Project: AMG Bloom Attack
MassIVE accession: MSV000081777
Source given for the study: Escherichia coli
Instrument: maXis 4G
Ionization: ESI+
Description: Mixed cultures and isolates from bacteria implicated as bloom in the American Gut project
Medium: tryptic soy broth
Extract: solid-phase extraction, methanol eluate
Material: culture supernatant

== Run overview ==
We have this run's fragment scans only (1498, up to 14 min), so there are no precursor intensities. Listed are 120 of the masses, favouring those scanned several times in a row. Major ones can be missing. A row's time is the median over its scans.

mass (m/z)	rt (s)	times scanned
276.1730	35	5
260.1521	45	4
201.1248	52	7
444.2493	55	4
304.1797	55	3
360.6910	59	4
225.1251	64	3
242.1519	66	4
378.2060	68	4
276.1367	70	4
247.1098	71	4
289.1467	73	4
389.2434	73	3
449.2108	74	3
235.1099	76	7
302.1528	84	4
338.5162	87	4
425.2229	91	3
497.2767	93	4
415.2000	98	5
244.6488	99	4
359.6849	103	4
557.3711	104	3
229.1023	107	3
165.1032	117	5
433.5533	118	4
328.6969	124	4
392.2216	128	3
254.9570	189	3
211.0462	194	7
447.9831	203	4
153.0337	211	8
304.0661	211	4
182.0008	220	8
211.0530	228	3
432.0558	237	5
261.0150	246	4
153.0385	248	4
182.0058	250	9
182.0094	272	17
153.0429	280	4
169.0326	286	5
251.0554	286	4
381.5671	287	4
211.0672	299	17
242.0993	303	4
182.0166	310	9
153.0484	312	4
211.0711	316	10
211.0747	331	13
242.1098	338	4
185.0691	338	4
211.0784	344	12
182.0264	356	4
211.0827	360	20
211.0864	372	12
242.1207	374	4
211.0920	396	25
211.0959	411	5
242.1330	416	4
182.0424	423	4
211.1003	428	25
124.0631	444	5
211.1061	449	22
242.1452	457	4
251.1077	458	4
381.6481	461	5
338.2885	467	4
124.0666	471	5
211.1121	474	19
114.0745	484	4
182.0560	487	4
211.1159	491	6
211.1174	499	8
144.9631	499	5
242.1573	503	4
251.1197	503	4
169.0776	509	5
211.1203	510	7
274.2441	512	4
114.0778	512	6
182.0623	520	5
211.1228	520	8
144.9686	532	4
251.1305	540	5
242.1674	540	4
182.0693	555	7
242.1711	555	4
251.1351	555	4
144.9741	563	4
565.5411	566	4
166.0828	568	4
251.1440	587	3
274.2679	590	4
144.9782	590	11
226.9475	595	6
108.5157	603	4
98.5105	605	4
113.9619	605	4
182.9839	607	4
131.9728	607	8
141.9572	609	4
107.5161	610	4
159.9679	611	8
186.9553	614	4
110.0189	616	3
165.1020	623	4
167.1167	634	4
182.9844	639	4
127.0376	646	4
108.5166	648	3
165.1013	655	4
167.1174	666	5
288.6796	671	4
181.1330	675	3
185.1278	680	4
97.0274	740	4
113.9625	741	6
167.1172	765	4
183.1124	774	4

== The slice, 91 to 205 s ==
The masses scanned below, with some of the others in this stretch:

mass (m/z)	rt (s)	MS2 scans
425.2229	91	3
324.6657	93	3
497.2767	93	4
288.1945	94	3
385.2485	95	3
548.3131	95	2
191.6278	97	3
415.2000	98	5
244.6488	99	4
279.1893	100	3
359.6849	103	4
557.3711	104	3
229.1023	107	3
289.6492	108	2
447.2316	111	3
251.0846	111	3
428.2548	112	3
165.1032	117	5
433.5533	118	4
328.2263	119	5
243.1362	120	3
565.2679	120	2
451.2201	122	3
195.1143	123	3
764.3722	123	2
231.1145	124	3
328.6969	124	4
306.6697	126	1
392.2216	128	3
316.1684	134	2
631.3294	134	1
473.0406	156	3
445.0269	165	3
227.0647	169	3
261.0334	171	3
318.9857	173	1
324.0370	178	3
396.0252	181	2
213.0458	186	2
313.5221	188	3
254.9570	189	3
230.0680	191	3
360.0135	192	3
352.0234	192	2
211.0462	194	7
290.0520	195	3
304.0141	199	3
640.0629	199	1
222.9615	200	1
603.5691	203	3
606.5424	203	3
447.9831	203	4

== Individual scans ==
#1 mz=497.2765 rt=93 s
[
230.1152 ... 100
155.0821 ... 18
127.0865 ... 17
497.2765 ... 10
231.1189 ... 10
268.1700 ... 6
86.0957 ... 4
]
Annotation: [M+H]+ of C22H36N6O7; a weak lead is CCC(C)C(NC(=O)C1CCCN1C(=O)CN)C(=O)N1CCCC1C(=O)NC(CC(N)=O)C(=O)O or something close to it. (p = 0.52). Likely class: Polypeptides.
Peak formulas, by exact mass:
497.2765 precursor
268.1700 C18H22NO+
155.0821 C7H11N2O2+
127.0865 C6H11N2O+
86.0957 C5H12N+

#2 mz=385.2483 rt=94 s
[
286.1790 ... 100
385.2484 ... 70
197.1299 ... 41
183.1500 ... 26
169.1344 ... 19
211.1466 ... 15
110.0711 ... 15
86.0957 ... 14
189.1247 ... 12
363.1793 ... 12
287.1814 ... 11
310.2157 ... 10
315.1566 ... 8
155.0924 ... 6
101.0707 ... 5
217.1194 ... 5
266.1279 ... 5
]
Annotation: Tentative formulas, best first: C23H33N2O3+ 0.34. Fragments with one fitting formula: 86.0957 C5H12N+.

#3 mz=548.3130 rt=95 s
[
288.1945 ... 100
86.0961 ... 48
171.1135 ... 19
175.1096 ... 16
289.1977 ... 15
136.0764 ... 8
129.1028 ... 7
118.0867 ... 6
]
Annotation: Fragments with one fitting formula: 118.0867 C5H12NO2+, 86.0961 C5H12N+. Possible markers: 86.0961 (leucine or isoleucine immonium).

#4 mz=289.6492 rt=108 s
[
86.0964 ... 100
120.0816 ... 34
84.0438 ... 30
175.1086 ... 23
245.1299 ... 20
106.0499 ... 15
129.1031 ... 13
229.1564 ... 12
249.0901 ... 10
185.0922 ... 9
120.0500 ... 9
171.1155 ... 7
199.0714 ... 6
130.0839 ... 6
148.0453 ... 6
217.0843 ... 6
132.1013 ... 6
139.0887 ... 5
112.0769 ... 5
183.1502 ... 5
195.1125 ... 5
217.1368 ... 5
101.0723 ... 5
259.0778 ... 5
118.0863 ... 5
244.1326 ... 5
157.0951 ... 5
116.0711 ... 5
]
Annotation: Fragments with one fitting formula: 86.0964 C5H12N+. Possible markers: 86.0964 (leucine or isoleucine immonium).

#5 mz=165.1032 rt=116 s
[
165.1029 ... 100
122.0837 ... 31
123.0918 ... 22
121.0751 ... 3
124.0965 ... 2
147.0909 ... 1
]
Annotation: Likely formula C9H12N2O ([M+H]+, ion C9H13N2O+). (p = 1.00). Likely class: Diazines.
Peak formulas, by exact mass:
165.1029 precursor
147.0909 C9H11N2+ (loss of H2O)
123.0918 C7H11N2+ (loss of C2H2O)
121.0751 C7H9N2+ (loss of C2H4O)

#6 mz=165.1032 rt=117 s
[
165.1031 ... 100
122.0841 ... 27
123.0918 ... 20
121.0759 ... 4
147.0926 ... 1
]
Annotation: Likely formula C9H12N2O ([M+H]+, ion C9H13N2O+). (p = 1.00).
Peak formulas, by exact mass:
165.1031 precursor
147.0926 C9H11N2+ (loss of H2O)
123.0918 C7H11N2+ (loss of C2H2O)
121.0759 C7H9N2+ (loss of C2H4O)

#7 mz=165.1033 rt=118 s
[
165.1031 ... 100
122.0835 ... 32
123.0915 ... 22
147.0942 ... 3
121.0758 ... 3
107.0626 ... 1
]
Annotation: Likely formula C9H12N2O ([M+H]+, ion C9H13N2O+). (p = 1.00). Likely class: Diazines.
Peak formulas, by exact mass:
165.1031 precursor
123.0915 C7H11N2+ (loss of C2H2O)
121.0758 C7H9N2+ (loss of C2H4O)

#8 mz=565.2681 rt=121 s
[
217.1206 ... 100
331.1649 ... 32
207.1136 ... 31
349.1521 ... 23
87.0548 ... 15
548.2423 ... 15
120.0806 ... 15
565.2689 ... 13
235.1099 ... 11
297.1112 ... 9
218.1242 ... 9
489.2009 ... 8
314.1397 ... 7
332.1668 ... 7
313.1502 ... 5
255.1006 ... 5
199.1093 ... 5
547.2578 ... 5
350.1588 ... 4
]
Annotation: Likely formula C25H36N6O9 ([M+H]+, ion C25H37N6O9+). (p = 0.99). Likely class: Polypeptides.
Possible structures for C25H36N6O9 [M+H]+ (probability):
CC(O)C(NC(=O)C1CCCN1C(=O)C(CC(N)=O)NC(=O)C(Cc1ccccc1)NC(=O)C(N)CO)C(=O)O (in silico) (0.20)
something else (0.80)
Peak formulas, by exact mass:
489.2009 C23H29N4O8+ (loss of C2H8N2O)
350.1588 C18H24NO6+
331.1649 C18H23N2O4+
314.1397 C18H20NO4+
235.1099 C17H15O+
207.1136 C11H15N2O2+
120.0806 C8H10N+
87.0548 C3H7N2O+

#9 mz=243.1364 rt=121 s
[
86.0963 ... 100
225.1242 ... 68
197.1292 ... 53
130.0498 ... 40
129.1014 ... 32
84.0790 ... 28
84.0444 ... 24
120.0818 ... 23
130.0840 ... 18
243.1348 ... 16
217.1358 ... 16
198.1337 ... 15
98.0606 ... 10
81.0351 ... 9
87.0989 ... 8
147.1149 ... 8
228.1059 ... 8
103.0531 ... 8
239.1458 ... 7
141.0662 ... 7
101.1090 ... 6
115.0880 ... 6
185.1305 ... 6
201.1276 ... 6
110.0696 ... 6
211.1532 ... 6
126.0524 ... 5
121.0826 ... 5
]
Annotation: Likely formula C11H18N2O4 ([M+H]+, ion C11H19N2O4+). (p = 0.95). Likely class: Carboxylic acids and derivatives.
Possible structures for C11H18N2O4 [M+H]+ (probability):
CC(C)CC1NC(=O)C(CCC(=O)O)NC1=O (0.38)
Pyroglutamylleucine, CC(C)CC(NC(=O)C1CCC(=O)N1)C(=O)O (0.06)
3-(5-butan-2-yl-3,6-dioxopiperazin-2-yl)propanoic acid, CCC(C)C1NC(=O)C(CCC(=O)O)NC1=O (0.06)
something else (0.50)
Peak formulas, by exact mass:
243.1348 precursor
225.1242 C11H17N2O3+ (loss of H2O)
197.1292 C10H17N2O2+ (loss of CH2O2)
141.0662 C6H9N2O2+
130.0498 C5H8NO3+
129.1014 C6H13N2O+
120.0818 C8H10N+
115.0880 C5H11N2O+
103.0531 C8H7+
98.0606 C5H8NO+
86.0963 C5H12N+
84.0790 C5H10N+
84.0444 C4H6NO+

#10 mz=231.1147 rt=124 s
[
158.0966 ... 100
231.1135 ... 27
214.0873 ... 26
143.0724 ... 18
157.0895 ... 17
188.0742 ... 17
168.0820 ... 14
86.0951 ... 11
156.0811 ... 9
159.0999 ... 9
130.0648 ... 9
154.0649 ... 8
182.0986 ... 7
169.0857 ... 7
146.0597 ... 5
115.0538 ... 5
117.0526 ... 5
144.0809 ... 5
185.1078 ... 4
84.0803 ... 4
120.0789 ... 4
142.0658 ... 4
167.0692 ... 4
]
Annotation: Tentative: Tetrahydroharman-3-carboxylic acid (C13H14N2O2, [M+H]+), CC1NC(C(=O)O)Cc2c1[nH]c1ccccc21, or a close isomer. Belongs to Alkaloids and derivatives > Harmala alkaloids.
Peak formulas, by exact mass:
231.1135 precursor
214.0873 C13H12NO2+ (loss of NH3)
185.1078 C12H13N2+ (loss of CH2O2)
168.0820 C12H10N+ (loss of CH5NO2)
158.0966 C11H12N+ (loss of C2H3NO2)
156.0811 C11H10N+ (loss of C2H5NO2)
154.0649 C11H8N+ (loss of C2H7NO2)
146.0597 C9H8NO+ (loss of C4H7NO)
144.0809 C10H10N+ (loss of C3H5NO2)
142.0658 C10H8N+ (loss of C3H7NO2)
130.0648 C9H8N+
115.0538 C9H7+

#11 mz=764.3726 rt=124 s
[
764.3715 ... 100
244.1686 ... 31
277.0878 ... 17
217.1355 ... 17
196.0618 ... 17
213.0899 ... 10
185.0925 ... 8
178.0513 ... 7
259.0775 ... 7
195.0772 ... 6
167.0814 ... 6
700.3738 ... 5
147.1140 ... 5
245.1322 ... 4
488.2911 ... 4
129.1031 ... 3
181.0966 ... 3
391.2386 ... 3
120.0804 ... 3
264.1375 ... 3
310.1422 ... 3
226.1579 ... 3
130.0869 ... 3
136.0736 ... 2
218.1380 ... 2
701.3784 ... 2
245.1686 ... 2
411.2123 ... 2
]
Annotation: Likely formula C35H53N7O10S ([M+H]+, ion C35H54N7O10S+). (p = 0.93). Likely class: Polypeptides.
Possible structures for C35H53N7O10S [M+H]+ (probability):
CS(=O)CCC(NC(=O)C(N)CCC(=O)O)C(=O)N1CCCC1C(=O)NC(Cc1ccccc1)C(=O)N1CCCC1C(=O)NC(CCCCN)C(=O)O (in silico) (0.23)
something else (0.77)
Peak formulas, by exact mass:
764.3715 precursor
245.1686 C12H25N2OS+
244.1686 C16H22NO+
226.1579 C16H20N+
217.1355 C10H21N2OS+
195.0772 C9H11N2O3+
185.0925 C8H13N2O3+
181.0966 C9H13N2O2+
167.0814 C8H11N2O2+
147.1140 C6H15N2O2+
130.0869 C6H12NO2+
129.1031 C6H13N2O+
120.0804 C8H10N+

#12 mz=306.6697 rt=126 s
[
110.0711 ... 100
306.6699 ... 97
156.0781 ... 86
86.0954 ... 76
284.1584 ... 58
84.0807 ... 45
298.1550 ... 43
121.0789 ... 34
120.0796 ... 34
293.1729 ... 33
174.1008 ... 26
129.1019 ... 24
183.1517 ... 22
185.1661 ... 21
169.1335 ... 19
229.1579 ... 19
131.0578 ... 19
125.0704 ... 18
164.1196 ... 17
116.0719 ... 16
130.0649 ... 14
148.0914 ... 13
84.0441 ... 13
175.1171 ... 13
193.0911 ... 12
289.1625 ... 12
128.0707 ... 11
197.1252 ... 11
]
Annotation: Fragments with one fitting formula: 86.0954 C5H12N+, 84.0807 C5H10N+. Possible markers: 86.0954 (leucine or isoleucine immonium), 84.0807 (lysine or pipecolate immonium).

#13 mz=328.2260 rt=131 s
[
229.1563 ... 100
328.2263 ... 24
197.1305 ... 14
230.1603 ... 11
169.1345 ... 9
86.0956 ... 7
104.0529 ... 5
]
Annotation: Likely formula C16H29N3O4 ([M+H]+, ion C16H30N3O4+). (p = 0.97).
Possible structures for C16H29N3O4 [M+H]+ (probability):
Diprotin B, CC(C)CC(NC(=O)C1CCCN1C(=O)C(N)C(C)C)C(=O)O (0.50)
CCC(C)C(NC(=O)C1CCCN1C(=O)C(N)C(C)C)C(=O)O (0.31)
something else (0.19)
Peak formulas, by exact mass:
197.1305 C15H17+
169.1345 C9H17N2O+
86.0956 C5H12N+

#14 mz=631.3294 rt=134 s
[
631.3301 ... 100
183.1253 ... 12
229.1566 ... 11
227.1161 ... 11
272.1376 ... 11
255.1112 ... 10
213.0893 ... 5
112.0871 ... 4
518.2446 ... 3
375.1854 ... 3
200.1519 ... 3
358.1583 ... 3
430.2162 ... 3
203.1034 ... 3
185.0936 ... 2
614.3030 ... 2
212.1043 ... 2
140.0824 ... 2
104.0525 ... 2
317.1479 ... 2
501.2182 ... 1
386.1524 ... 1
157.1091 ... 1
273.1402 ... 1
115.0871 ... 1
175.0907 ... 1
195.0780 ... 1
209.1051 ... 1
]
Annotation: Tentative formulas, best first: C39H43N4O4+ 0.13; C26H51N2O15+ 0.10. Precursor loses NH3 to 614.3030. Fragments with one fitting formula: 115.0871 C5H11N2O+.

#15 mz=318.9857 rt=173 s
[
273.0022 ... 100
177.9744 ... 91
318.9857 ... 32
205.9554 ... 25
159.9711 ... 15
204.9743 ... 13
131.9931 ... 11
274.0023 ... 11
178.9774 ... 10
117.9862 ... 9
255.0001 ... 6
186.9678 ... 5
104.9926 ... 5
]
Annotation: Unknown.

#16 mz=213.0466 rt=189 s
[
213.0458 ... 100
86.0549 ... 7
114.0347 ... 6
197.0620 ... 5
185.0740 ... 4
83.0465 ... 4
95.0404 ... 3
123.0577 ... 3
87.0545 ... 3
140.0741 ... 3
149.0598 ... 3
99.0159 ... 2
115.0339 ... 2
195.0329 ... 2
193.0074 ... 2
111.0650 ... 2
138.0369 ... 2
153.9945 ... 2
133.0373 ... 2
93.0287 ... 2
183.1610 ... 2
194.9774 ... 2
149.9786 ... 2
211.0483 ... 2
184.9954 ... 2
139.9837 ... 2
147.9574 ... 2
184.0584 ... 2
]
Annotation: Fragments with one fitting formula: 87.0545 C3H7N2O+.

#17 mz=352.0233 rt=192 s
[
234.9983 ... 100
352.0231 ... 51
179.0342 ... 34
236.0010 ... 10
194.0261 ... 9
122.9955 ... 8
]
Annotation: Tentative formulas, best first: C13H10N3O7S+ 0.38.

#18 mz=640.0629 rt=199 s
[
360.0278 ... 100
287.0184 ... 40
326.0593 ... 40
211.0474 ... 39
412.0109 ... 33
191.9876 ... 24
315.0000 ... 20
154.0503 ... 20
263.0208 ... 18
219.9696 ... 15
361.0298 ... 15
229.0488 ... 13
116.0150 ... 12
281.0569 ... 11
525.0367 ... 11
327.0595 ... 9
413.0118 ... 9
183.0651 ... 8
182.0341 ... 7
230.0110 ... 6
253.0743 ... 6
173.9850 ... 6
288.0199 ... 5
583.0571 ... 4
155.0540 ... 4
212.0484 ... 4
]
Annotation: Tentative formulas, best first: C22H26NO17S2+ 0.35.

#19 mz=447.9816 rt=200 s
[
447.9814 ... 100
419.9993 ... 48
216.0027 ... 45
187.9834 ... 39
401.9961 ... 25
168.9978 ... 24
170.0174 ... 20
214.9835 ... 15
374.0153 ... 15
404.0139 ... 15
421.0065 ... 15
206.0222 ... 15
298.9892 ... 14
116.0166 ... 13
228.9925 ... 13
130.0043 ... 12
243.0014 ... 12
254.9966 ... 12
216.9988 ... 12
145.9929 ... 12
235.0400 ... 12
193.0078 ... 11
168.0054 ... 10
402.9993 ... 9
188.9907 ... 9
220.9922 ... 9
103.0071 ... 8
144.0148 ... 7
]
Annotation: Likely metal adduct ion. (p = 0.59)

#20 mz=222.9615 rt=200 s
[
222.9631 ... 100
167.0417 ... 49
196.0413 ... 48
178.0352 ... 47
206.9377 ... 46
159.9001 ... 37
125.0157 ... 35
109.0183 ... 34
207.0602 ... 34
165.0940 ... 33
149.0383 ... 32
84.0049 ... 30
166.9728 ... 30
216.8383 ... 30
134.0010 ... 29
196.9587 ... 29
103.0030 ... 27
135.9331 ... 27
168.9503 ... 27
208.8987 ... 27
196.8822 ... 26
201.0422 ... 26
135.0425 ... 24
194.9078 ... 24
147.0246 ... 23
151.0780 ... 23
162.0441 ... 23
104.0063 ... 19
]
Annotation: Likely inorganic or metal-containing ion. A better scan would help confirm this. (p = 0.76)

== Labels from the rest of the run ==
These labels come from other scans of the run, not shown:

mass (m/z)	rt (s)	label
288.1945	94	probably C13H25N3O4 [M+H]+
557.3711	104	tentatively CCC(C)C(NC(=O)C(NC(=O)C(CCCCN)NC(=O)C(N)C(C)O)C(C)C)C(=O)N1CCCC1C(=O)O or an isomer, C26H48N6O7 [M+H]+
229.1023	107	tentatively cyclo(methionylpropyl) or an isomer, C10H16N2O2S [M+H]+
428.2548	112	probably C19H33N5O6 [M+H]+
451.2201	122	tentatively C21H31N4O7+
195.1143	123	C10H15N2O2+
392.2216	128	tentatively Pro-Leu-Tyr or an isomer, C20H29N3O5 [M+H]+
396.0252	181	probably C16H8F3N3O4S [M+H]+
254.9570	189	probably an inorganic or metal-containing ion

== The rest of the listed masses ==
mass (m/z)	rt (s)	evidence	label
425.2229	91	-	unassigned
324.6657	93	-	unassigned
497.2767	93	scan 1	tentatively CCC(C)C(NC(=O)C1CCCN1C(=O)CN)C(=O)N1CCCC1C(=O)NC(CC(N)=O)C(=O)O or an isomer, C22H36N6O7 [M+H]+
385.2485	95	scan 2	unassigned
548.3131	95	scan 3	unassigned
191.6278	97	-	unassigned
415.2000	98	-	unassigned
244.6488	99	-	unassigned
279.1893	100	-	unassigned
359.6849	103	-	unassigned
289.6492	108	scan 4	unassigned
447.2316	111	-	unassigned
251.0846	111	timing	probably [M+Na]+ of the molecule that gives 229.1023 (tentatively cyclo(methionylpropyl) or an isomer)
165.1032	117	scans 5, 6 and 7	probably C9H12N2O [M+H]+
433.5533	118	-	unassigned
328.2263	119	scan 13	probably C16H29N3O4 [M+H]+
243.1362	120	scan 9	probably C11H18N2O4 [M+H]+
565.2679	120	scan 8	probably C25H36N6O9 [M+H]+
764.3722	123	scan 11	probably C35H53N7O10S [M+H]+
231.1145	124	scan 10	tentatively Tetrahydroharman-3-carboxylic acid or an isomer, C13H14N2O2 [M+H]+
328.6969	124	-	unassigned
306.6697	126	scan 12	unassigned
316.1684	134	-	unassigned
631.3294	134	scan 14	unassigned
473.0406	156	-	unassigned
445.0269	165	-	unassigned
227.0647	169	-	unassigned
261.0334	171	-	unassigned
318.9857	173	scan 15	unassigned
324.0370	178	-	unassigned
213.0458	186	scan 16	unassigned
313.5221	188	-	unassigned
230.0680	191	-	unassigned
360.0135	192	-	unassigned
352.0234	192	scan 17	unassigned
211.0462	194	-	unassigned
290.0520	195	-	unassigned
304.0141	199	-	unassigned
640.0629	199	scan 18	unassigned
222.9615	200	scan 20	probably an inorganic or metal-containing ion
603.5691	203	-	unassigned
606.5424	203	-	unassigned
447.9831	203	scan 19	probably a metal adduct ion

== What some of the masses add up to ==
- At 107 s, 2 masses probably come from one molecule, tentatively cyclo(methionylpropyl) or an isomer (C10H16N2O2S): 229.1023 [M+H]+ and 251.0846 [M+Na]+.